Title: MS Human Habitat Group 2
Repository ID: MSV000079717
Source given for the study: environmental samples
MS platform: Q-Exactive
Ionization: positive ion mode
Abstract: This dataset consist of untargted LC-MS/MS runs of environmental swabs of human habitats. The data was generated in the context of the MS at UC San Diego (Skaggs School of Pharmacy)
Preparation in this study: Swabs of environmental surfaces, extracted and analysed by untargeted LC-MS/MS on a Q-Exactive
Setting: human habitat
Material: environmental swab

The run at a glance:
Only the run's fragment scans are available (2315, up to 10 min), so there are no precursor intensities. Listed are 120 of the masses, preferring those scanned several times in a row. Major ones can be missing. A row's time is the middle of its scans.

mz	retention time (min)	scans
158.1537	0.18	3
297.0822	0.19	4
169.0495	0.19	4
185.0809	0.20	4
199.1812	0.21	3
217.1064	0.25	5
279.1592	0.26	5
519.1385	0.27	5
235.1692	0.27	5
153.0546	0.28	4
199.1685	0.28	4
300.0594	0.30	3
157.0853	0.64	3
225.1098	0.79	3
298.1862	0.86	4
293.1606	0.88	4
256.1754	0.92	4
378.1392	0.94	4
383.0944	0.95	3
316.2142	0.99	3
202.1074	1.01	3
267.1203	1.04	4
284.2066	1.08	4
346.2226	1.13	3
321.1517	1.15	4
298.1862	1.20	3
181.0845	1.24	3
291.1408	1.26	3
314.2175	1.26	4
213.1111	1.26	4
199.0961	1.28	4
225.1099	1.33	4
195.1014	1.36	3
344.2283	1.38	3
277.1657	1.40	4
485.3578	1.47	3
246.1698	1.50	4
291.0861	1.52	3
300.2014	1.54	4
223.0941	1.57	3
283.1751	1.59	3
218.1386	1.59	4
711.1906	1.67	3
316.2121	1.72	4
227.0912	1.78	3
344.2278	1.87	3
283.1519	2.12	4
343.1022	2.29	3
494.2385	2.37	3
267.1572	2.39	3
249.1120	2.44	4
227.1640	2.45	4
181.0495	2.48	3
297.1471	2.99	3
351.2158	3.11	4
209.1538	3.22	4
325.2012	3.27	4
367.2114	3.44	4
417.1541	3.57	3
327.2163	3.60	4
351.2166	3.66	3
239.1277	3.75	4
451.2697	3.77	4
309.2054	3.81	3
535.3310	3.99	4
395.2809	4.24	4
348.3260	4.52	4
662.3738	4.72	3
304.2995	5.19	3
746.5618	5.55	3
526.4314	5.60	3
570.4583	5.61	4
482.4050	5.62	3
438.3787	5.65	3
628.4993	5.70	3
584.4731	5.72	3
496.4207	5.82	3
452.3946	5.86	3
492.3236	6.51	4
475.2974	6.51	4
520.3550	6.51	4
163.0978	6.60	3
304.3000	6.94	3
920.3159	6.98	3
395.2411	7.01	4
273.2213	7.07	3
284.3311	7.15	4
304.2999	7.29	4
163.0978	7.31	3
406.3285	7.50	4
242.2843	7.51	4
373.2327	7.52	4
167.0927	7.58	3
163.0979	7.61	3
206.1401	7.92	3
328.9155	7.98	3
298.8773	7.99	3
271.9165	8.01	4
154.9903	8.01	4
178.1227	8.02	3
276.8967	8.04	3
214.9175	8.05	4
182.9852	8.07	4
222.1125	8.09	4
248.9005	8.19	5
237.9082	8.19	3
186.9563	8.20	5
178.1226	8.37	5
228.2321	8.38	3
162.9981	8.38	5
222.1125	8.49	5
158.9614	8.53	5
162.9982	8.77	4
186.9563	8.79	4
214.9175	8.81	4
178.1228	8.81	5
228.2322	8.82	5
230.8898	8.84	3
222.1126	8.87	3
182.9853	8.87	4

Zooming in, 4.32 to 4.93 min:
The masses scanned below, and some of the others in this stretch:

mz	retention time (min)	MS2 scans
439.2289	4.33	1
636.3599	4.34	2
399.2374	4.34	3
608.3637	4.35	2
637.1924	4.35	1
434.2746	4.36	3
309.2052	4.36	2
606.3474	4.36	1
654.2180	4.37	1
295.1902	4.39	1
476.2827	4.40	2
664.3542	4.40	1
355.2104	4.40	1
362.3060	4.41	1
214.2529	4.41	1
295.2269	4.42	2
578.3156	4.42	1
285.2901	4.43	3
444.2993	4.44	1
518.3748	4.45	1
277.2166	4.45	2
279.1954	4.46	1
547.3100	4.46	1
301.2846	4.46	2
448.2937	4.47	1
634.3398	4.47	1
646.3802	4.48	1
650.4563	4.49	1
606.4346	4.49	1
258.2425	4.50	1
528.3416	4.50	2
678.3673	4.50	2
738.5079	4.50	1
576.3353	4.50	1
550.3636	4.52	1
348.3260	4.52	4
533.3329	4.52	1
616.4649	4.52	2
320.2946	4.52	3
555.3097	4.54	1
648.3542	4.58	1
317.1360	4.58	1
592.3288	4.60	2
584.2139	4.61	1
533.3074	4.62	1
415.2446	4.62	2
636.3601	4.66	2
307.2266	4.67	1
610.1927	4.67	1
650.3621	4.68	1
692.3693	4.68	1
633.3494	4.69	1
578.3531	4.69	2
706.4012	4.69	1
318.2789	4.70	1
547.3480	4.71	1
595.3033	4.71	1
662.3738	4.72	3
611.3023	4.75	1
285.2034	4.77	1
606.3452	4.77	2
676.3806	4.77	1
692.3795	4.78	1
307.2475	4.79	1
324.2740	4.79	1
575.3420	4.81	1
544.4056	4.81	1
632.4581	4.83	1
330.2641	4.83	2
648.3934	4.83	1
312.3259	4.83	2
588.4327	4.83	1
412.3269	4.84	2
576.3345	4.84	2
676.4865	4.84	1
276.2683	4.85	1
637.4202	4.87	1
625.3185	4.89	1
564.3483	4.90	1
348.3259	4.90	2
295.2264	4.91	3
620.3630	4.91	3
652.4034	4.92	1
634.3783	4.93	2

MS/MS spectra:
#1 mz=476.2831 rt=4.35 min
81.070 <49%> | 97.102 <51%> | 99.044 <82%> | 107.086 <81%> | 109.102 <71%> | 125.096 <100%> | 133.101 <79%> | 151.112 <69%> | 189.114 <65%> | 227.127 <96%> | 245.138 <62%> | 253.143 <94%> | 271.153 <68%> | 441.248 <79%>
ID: Candidate ion formulas, none certain: C23H42NO9+, score 0.20. Neutral losses: H2O + NH3 to 441.248. By mass alone: 125.096 C8H13O+, 109.102 C8H13+, 107.086 C8H11+, 99.044 C5H7O2+, 97.102 C7H13+, 81.070 C6H9+.

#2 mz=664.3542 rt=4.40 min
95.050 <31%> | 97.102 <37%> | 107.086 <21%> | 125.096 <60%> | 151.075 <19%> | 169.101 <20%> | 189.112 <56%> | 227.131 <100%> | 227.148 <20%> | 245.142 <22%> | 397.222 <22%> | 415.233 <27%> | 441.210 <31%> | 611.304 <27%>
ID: Tentative composition C31H54NO14+.
Assigned peaks: 95.050 C6H7O+ | 97.102 C7H13+ | 107.086 C8H11+ | 125.096 C8H13O+ | 151.075 C9H11O2+ | 169.101 C13H13+ | 189.112 C9H17O4+ | 227.131 C15H17NO+• | 245.142 C15H19NO2+• | 397.222 C21H33O7+ | 415.233 C21H35O8+ | 441.210 C22H33O9+ | 611.304 C31H47O12+ loss of 2 H2O + NH3

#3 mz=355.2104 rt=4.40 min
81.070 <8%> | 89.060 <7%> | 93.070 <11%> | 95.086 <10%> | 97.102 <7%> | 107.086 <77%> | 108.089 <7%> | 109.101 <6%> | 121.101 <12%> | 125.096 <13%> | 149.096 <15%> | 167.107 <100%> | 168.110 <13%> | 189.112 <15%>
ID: Ion C19H31O6+, likely [M+H]+ of C19H30O6; structure open.
Assigned peaks: 81.070 C6H9+ | 89.060 C4H9O2+ | 93.070 C7H9+ | 95.086 C7H11+ | 97.102 C7H13+ | 107.086 C8H11+ | 109.101 C8H13+ | 121.101 C9H13+ | 125.096 C8H13O+ | 149.096 C10H13O+ | 167.107 C10H15O2+ loss of C9H16O4 | 189.112 C9H17O4+ loss of C10H14O2

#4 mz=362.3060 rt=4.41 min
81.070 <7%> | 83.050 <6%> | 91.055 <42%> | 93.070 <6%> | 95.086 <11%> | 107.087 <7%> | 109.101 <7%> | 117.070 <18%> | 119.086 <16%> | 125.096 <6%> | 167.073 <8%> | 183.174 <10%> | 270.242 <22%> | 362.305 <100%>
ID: Tentative composition C23H40NO2+.
Assigned peaks: 81.070 C6H9+ | 83.050 C5H7O+ | 91.055 C7H7+ | 93.070 C7H9+ | 95.086 C7H11+ | 109.101 C8H13+ | 117.070 C9H9+ | 119.086 C9H11+ | 125.096 C8H13O+ | 183.174 C12H23O+ loss of C11H17NO | 270.242 C16H32NO2+ loss of C7H8 | 362.305 precursor

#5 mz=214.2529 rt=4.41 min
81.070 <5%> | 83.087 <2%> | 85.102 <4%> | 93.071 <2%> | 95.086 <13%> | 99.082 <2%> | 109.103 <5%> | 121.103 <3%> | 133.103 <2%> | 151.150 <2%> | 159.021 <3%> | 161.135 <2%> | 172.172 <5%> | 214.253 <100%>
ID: Tentative composition C14H32N+.

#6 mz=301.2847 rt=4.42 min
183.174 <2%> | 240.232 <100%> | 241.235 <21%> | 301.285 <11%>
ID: [M+H]+ of C17H36N2O2; probably lauramidopropyl dimethylamine oxide, CCCCCCCCCCCC(=O)NCCC[N+](C)(C)[O-] or a near isomer. Class: Fatty Acyls.
Assigned peaks: 240.232 C15H30NO+ loss of C2H7NO | 301.285 precursor

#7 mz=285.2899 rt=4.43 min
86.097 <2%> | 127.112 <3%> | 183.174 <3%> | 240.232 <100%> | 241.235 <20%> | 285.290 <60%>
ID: [M+H]+ of C17H36N2O; probably N-[3-(Dimethylamino)propyl]dodecanamide, CCCCCCCCCCCC(=O)NCCCN(C)C or a near isomer. Class: Fatty Acyls.
Assigned peaks: 240.232 C15H30NO+ loss of C2H7N | 285.290 precursor

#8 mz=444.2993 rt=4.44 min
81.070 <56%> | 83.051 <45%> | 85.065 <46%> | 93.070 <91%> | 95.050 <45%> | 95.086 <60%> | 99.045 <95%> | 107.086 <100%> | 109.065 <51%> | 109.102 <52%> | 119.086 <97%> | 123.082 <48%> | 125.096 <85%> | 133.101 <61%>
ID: By mass alone: 125.096 C8H13O+, 119.086 C9H11+, 109.102 C8H13+, 109.065 C7H9O+, 107.086 C8H11+, 99.045 C5H7O2+, 95.086 C7H11+, 95.050 C6H7O+, 93.070 C7H9+, 85.065 C5H9O+, 81.070 C6H9+.

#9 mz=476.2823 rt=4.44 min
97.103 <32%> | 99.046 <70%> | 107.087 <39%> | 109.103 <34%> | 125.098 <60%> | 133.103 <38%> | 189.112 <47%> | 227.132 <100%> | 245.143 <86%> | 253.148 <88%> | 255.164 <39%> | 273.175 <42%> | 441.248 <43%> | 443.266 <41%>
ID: No confident match or formula.

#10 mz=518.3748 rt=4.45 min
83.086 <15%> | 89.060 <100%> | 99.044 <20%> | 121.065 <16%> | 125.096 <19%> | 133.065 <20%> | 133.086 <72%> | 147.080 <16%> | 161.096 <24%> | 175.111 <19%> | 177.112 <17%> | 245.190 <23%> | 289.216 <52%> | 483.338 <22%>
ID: Neutral losses: H2O + NH3 to 483.338. By mass alone: 125.096 C8H13O+, 121.065 C8H9O+, 99.044 C5H7O2+, 89.060 C4H9O2+, 83.086 C6H11+.

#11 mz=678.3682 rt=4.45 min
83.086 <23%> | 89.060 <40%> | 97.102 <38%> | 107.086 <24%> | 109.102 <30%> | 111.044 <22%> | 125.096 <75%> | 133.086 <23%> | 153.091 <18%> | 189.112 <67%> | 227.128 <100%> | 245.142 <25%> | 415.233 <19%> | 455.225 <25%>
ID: By mass alone: 125.096 C8H13O+, 111.044 C6H7O2+, 109.102 C8H13+, 107.086 C8H11+, 97.102 C7H13+, 89.060 C4H9O2+, 83.086 C6H11+.

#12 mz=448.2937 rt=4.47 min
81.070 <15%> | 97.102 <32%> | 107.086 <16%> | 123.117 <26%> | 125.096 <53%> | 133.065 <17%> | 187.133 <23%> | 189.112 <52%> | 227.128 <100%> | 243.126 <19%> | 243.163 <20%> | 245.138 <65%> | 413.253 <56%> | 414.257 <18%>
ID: By mass alone: 125.096 C8H13O+, 123.117 C9H15+, 107.086 C8H11+, 97.102 C7H13+, 81.070 C6H9+.

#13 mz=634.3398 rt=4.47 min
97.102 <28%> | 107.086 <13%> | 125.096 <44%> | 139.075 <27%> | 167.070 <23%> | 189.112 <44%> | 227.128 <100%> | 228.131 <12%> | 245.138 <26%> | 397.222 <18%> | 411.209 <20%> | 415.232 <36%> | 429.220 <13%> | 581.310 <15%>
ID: Tentative composition C30H52NO13+.
Assigned peaks: 97.102 C7H13+ | 107.086 C8H11+ | 125.096 C8H13O+ | 139.075 C8H11O2+ | 167.070 C9H11O3+ | 189.112 C9H17O4+ | 227.128 C12H19O4+ | 245.138 C12H21O5+ | 397.222 C21H33O7+ | 415.232 C21H35O8+

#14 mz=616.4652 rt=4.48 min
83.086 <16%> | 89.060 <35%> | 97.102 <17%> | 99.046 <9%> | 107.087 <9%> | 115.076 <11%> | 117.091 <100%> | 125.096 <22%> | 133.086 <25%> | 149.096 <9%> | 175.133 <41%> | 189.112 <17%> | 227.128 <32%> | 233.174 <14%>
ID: Tentatively PPG (10), CC(O)COC(C)COC(C)COC(C)COC(C)COC(C)COC(C)COC(C)COC(C)COC(C)CO or a related isomer (C30H62O11, [M+NH4]+).
Ranked candidates for C30H62O11 [M+NH4]+: PPG (10), CC(O)COC(C)COC(C)COC(C)COC(C)COC(C)COC(C)COC(C)COC(C)COC(C)CO, p=18% | other, p=82%
Assigned peaks: 83.086 C6H11+ | 89.060 C4H9O2+ | 97.102 C7H13+ | 115.076 C6H11O2+ | 117.091 C6H13O2+ | 125.096 C8H13O+ | 149.096 C10H13O+ | 175.133 C9H19O3+ | 189.112 C9H17O4+ | 227.128 C12H19O4+ | 233.174 C12H25O4+

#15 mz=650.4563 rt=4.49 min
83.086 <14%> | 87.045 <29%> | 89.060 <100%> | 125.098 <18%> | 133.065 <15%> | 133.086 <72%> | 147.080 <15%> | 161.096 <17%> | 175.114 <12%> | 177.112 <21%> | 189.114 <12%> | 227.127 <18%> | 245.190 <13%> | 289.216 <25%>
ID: By mass alone: 89.060 C4H9O2+, 87.045 C4H7O2+, 83.086 C6H11+.

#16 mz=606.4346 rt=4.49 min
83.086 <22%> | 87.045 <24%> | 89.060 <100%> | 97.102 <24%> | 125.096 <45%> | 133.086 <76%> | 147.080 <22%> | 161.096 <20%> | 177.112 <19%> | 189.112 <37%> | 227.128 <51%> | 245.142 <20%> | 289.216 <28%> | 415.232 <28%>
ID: Candidate ion formulas, none certain: C35H60NO7+, score 0.40. By mass alone: 125.096 C8H13O+, 97.102 C7H13+, 89.060 C4H9O2+, 87.045 C4H7O2+, 83.086 C6H11+.

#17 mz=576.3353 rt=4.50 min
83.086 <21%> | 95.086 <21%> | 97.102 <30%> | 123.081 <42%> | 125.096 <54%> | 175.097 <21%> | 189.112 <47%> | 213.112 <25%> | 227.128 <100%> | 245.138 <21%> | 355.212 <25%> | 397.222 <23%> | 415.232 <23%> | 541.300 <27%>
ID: Candidate ion formulas, none certain: C32H50NO6S+, score 0.19; C28H50NO11+, score 0.08. Neutral losses: H2O + NH3 to 541.300. By mass alone: 125.096 C8H13O+, 123.081 C8H11O+, 97.102 C7H13+, 95.086 C7H11+, 83.086 C6H11+.

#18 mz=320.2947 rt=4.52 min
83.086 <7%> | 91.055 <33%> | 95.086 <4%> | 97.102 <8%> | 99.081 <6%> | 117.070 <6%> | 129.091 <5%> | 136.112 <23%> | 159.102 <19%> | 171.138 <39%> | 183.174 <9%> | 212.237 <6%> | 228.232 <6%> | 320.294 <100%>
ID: The ion is C21H38NO+. Class: Benzene and substituted derivatives.
Ranked candidates for C21H38NO [M]+: benzyl-(2-hydroxydodecyl)-dimethylazanium, CCCCCCCCCCC(O)C[N+](C)(C)Cc1ccccc1, p=13% | CCCCCCCCCCCC(O)[N+](C)(C)Cc1ccccc1 (in silico), p=3% | other, p=84%
Assigned peaks: 83.086 C6H11+ | 91.055 C7H7+ | 95.086 C7H11+ | 97.102 C7H13+ | 99.081 C6H11O+ | 117.070 C9H9+ | 136.112 C9H14N+ loss of C12H24O | 183.174 C12H23O+ loss of C9H15N | 212.237 C14H30N+ loss of C7H8O | 228.232 C14H30NO+ loss of C7H8 | 320.294 precursor

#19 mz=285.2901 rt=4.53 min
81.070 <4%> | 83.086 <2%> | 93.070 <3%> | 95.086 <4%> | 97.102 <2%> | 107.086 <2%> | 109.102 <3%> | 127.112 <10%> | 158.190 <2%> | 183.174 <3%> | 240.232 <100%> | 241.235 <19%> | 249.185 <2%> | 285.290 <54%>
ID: [M+H]+ of C17H36N2O; probably N-[3-(Dimethylamino)propyl]dodecanamide, CCCCCCCCCCCC(=O)NCCCN(C)C or a near isomer. Class: Fatty Acyls.
Assigned peaks: 95.086 C7H11+ | 127.112 C8H15O+ loss of C9H22N2 | 240.232 C15H30NO+ loss of C2H7N | 285.290 precursor

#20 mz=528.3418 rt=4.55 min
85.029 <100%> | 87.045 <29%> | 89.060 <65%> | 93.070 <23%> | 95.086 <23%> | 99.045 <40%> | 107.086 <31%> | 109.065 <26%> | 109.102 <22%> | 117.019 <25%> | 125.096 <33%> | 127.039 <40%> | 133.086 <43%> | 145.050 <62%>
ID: Candidate ion formulas, none certain: C26H52NNaO6P+, score 0.16. By mass alone: 127.039 C6H7O3+, 125.096 C8H13O+, 117.019 C4H5O4+, 109.102 C8H13+, 109.065 C7H9O+, 107.086 C8H11+, 99.045 C5H7O2+, 95.086 C7H11+, 93.070 C7H9+, 89.060 C4H9O2+, 87.045 C4H7O2+, 85.029 C4H5O2+.

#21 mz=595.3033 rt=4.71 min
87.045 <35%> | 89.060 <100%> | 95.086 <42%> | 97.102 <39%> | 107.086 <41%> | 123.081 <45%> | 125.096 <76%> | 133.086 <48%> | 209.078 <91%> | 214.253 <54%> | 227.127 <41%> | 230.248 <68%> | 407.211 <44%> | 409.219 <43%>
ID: By mass alone: 125.096 C8H13O+, 123.081 C8H11O+, 107.086 C8H11+, 97.102 C7H13+, 95.086 C7H11+, 89.060 C4H9O2+, 87.045 C4H7O2+.

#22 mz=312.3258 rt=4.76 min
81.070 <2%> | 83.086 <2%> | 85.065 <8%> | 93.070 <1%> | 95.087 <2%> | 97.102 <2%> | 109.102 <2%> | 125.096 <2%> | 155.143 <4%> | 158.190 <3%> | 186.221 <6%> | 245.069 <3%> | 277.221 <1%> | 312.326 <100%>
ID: Tentative composition C20H42NO+.
Assigned peaks: 81.070 C6H9+ | 83.086 C6H11+ | 85.065 C5H9O+ | 93.070 C7H9+ | 97.102 C7H13+ | 109.102 C8H13+ | 125.096 C8H13O+ | 155.143 C10H19O+ loss of C10H23N | 158.190 C10H24N+ loss of C10H18O | 186.221 C12H28N+ loss of C8H14O | 312.326 precursor

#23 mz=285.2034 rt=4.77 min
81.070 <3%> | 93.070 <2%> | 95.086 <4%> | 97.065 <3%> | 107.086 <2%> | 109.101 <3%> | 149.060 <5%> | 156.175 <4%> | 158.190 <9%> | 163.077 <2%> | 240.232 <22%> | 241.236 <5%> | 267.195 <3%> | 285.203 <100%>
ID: The ion is C14H30NaO4+. This ion alone may not settle the call.

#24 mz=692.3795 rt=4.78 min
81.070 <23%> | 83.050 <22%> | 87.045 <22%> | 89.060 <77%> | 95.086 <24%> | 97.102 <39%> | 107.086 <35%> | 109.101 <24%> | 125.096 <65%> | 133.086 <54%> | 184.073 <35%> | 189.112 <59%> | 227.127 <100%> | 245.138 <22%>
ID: Candidate ion formulas, none certain: C40H54NO9+, score 0.42. By mass alone: 125.096 C8H13O+, 109.101 C8H13+, 107.086 C8H11+, 97.102 C7H13+, 95.086 C7H11+, 89.060 C4H9O2+, 87.045 C4H7O2+, 83.050 C5H7O+, 81.070 C6H9+.

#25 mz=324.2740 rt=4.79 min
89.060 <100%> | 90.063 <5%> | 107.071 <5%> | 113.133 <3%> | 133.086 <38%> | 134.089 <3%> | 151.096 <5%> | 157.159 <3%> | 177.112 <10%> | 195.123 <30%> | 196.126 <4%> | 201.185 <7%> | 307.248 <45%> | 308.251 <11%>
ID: [M+NH4]+ of C16H34O5, probably CCCCCCCCOCCOCCOCCOCCO. Class: Organooxygen compounds.
Ranked candidates for C16H34O5 [M+NH4]+: CCCCCCCCOCCOCCOCCOCCO, p=71% | other, p=29%
Assigned peaks: 89.060 C4H9O2+ | 107.071 C4H11O3+ | 151.096 C6H15O4+ loss of C10H23NO | 177.112 C8H17O4+ | 195.123 C8H19O5+ loss of C8H19N | 307.248 C16H35O5+ loss of NH3

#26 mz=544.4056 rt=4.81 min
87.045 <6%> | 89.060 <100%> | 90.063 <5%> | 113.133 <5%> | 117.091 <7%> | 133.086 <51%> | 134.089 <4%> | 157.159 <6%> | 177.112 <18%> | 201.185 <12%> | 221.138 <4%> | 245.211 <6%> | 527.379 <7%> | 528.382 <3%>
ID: [M+NH4]+ of C26H54O10; best candidate, uncertain: CCCCCCCCOCCOCCOCCOCCOCCOCCOCCOCCOCCO. Class: Organooxygen compounds.
Ranked candidates for C26H54O10 [M+NH4]+: CCCCCCCCOCCOCCOCCOCCOCCOCCOCCOCCOCCO, p=65% | CCCCC(CC)COCCOCCOCCOCCOCCOCCOCCOCCOCCO, p=4% | other, p=31%
Assigned peaks: 87.045 C4H7O2+ | 89.060 C4H9O2+ | 113.133 C8H17+ | 117.091 C6H13O2+ | 157.159 C10H21O+ | 177.112 C8H17O4+ | 201.185 C12H25O2+ | 245.211 C14H29O3+ | 527.379 C26H55O10+ loss of NH3

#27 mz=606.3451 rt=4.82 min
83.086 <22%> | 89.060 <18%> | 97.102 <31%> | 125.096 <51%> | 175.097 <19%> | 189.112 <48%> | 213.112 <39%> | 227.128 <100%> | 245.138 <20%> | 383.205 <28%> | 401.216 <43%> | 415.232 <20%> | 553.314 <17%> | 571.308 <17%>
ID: Tentative composition C29H52NO12+.
Assigned peaks: 83.086 C6H11+ | 89.060 C4H9O2+ | 97.102 C7H13+ | 125.096 C8H13O+ | 175.097 C8H15O4+ | 189.112 C9H17O4+ | 213.112 C11H17O4+ | 227.128 C12H19O4+ | 245.138 C12H21O5+ | 383.205 C20H31O7+ | 401.216 C20H33O8+ | 415.232 C21H35O8+ loss of C8H17NO4

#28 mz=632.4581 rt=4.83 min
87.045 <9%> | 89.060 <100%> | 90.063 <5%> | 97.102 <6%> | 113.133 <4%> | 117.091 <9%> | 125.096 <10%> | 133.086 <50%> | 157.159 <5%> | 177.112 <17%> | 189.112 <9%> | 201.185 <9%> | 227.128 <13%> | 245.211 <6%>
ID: Tentatively CCCCCCCCOCCOCCOCCOCCOCCOCCOCCOCCOCCOCCOCCO or a related isomer (C30H62O12, [M+NH4]+). Class: Organooxygen compounds.
Ranked candidates for C30H62O12 [M+NH4]+: CCCCCCCCOCCOCCOCCOCCOCCOCCOCCOCCOCCOCCOCCO, p=37% | other, p=63%
Assigned peaks: 87.045 C4H7O2+ | 89.060 C4H9O2+ | 97.102 C7H13+ | 113.133 C8H17+ | 117.091 C6H13O2+ | 125.096 C8H13O+ | 157.159 C10H21O+ | 177.112 C8H17O4+ | 189.112 C9H17O4+ | 201.185 C12H25O2+ | 227.128 C12H19O4+ | 245.211 C14H29O3+

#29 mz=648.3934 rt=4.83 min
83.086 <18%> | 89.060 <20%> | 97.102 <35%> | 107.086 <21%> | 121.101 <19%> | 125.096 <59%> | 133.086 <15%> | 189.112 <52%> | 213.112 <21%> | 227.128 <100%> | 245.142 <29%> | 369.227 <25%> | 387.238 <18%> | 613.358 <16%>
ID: Tentative composition C32H58NO12+. This scan alone may not settle the call.
Assigned peaks: 83.086 C6H11+ | 89.060 C4H9O2+ | 97.102 C7H13+ | 107.086 C8H11+ | 121.101 C9H13+ | 125.096 C8H13O+ | 189.112 C9H17O4+ | 213.112 C11H17O4+ | 227.128 C12H19O4+ | 245.142 C15H19NO2+• | 369.227 C20H33O6+ | 387.238 C20H35O7+ | 613.358 C32H53O11+ loss of H2O + NH3

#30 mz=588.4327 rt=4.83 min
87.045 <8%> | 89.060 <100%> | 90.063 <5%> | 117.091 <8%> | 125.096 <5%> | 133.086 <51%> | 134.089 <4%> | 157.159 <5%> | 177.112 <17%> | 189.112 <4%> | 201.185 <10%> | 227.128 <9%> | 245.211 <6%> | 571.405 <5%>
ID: By mass alone: 125.096 C8H13O+, 117.091 C6H13O2+, 89.060 C4H9O2+, 87.045 C4H7O2+.

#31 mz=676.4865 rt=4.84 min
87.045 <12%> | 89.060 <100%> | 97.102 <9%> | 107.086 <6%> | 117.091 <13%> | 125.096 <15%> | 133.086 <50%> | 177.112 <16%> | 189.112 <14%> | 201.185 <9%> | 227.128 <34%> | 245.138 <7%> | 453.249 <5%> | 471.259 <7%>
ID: Tentatively CCCCCCCCOCCOCCOCCOCCOCCOCCOCCOCCOCCOCCOCCOCCO or a related isomer (C32H66O13, [M+NH4]+). Class: Organooxygen compounds.
Ranked candidates for C32H66O13 [M+NH4]+: CCCCCCCCOCCOCCOCCOCCOCCOCCOCCOCCOCCOCCOCCOCCO, p=37% | other, p=63%
Assigned peaks: 87.045 C4H7O2+ | 89.060 C4H9O2+ | 97.102 C7H13+ | 107.086 C8H11+ | 117.091 C6H13O2+ | 125.096 C8H13O+ | 177.112 C8H17O4+ | 189.112 C9H17O4+ | 201.185 C12H25O2+ | 227.128 C12H19O4+ | 245.138 C12H21O5+

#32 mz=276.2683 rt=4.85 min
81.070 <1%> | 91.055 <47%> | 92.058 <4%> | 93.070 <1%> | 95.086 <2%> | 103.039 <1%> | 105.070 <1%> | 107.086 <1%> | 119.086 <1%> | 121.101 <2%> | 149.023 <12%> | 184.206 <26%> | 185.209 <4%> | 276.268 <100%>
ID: Ion C19H34N+, likely [M]+ of C19H34N; structure open. Class: Benzene and substituted derivatives.
Ranked candidates for C19H34N [M]+: Benzyl-dimethyl-decylammonium, CCCCCCCCCC[N+](C)(C)Cc1ccccc1, p=29% | other, p=71%
Assigned peaks: 91.055 C7H7+ loss of C12H27N | 184.206 C12H26N+ loss of C7H8 | 276.268 precursor

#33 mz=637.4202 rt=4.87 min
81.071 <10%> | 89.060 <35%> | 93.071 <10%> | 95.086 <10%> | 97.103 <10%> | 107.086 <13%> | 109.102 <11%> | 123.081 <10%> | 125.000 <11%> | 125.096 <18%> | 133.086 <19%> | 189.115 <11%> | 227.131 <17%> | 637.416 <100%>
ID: By mass alone: 125.096 C8H13O+, 123.081 C8H11O+, 109.102 C8H13+, 107.086 C8H11+, 95.086 C7H11+, 89.060 C4H9O2+, 81.071 C6H9+.

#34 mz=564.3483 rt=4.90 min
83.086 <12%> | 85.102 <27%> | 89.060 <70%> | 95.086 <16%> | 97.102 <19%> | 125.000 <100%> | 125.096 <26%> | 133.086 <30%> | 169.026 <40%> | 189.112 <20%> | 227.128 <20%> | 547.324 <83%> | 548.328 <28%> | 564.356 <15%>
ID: Neutral losses: NH3 to 547.324. By mass alone: 125.096 C8H13O+, 97.102 C7H13+, 95.086 C7H11+, 89.060 C4H9O2+, 85.102 C6H13+, 83.086 C6H11+.

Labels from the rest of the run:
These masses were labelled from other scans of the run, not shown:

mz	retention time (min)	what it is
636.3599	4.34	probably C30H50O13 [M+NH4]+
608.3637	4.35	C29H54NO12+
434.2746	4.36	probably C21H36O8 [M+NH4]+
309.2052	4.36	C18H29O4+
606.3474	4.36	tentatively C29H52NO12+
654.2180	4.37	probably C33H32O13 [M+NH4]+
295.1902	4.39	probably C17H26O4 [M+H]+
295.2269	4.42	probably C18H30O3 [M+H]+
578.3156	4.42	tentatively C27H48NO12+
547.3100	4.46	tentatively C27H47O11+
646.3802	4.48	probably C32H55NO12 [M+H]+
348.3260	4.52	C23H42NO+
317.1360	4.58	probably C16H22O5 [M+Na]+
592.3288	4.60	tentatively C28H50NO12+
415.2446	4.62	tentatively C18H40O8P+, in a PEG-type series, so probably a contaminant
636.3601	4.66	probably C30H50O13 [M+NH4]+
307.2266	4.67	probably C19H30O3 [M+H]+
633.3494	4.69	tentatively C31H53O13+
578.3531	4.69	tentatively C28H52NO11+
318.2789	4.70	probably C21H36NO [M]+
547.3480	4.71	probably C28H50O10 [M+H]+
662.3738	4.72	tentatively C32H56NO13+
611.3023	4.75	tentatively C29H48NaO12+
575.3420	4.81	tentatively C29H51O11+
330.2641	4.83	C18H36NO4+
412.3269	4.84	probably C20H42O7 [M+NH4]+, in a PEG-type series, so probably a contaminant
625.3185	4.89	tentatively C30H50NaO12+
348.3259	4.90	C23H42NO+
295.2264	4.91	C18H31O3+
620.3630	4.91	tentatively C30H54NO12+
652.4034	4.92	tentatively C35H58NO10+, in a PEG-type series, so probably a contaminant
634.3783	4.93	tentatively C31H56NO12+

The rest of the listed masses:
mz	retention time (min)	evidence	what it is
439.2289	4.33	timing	probably [M+Na]+ of the molecule that gives 434.2746 (C21H36O8)
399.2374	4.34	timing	probably [M+H-H2O]+ of the molecule that gives 434.2746 (C21H36O8)
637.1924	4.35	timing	probably [M+H]+ of the molecule that gives 654.2180 (C33H32O13)
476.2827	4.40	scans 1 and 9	unlabelled
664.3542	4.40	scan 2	tentatively C31H54NO14+
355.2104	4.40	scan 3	probably C19H30O6 [M+H]+
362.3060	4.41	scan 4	tentatively C23H40NO2+
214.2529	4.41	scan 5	tentatively C14H32N+
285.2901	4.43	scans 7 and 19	likely N-[3-(Dimethylamino)propyl]dodecanamide or an isomer, C17H36N2O [M+H]+, usually a lab contaminant
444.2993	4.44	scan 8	unlabelled
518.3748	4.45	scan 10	unlabelled
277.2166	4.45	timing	probably [M+H-H2O]+ of the molecule that gives 295.2269 (C18H30O3)
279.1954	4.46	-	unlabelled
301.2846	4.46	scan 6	likely lauramidopropyl dimethylamine oxide or an isomer, C17H36N2O2 [M+H]+, usually a lab contaminant
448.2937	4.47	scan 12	unlabelled
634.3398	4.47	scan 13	tentatively C30H52NO13+
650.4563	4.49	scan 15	unlabelled
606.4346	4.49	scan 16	unlabelled
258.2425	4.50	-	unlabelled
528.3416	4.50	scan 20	unlabelled
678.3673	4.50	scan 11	unlabelled
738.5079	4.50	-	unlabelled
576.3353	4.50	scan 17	unlabelled
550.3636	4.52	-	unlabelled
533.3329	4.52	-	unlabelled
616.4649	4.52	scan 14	tentatively PPG (10) or an isomer, C30H62O11 [M+NH4]+, usually a lab contaminant
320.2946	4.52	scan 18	C21H38NO+
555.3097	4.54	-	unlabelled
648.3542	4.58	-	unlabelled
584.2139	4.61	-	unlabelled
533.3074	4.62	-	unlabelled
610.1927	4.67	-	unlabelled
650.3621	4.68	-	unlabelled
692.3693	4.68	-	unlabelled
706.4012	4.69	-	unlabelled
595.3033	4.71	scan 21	unlabelled
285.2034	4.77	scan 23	probably C14H30NaO4+
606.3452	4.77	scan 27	tentatively C29H52NO12+
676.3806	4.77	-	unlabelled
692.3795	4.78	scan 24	unlabelled
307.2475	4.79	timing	probably [M+H]+ of the molecule that gives 324.2740 (likely CCCCCCCCOCCOCCOCCOCCO), usually a lab contaminant
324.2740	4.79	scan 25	likely CCCCCCCCOCCOCCOCCOCCO, C16H34O5 [M+NH4]+, usually a lab contaminant
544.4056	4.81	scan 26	tentatively CCCCCCCCOCCOCCOCCOCCOCCOCCOCCOCCOCCO, C26H54O10 [M+NH4]+, usually a lab contaminant
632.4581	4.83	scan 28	tentatively CCCCCCCCOCCOCCOCCOCCOCCOCCOCCOCCOCCOCCOCCO or an isomer, C30H62O12 [M+NH4]+, usually a lab contaminant
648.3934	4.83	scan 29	tentatively C32H58NO12+
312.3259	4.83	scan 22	tentatively C20H42NO+
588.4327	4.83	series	likely a PEG-type polymer or detergent, one of a series with steps of C2H4O
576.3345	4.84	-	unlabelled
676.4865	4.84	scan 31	tentatively CCCCCCCCOCCOCCOCCOCCOCCOCCOCCOCCOCCOCCOCCOCCO or an isomer, C32H66O13 [M+NH4]+, usually a lab contaminant
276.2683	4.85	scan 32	probably C19H34N [M]+
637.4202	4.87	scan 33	unlabelled
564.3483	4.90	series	likely a PEG-type polymer or detergent, one of a series with steps of C2H4O

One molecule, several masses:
- At 4.36 min, 3 masses probably come from one molecule, C21H36O8: 434.2746 [M+NH4]+, 439.2289 [M+Na]+ and 399.2374 [M+H-H2O]+.
- At 4.37 min, 2 masses probably come from one molecule, C33H32O13: 654.2180 [M+NH4]+ and 637.1924 [M+H]+.
- At 4.42 min, 2 masses probably come from one molecule, C18H30O3: 295.2269 [M+H]+ and 277.2166 [M+H-H2O]+.
- At 4.79 min, 2 masses probably come from one molecule, likely CCCCCCCCOCCOCCOCCOCCO (C16H34O5), usually a lab contaminant: 324.2740 [M+NH4]+ and 307.2475 [M+H]+.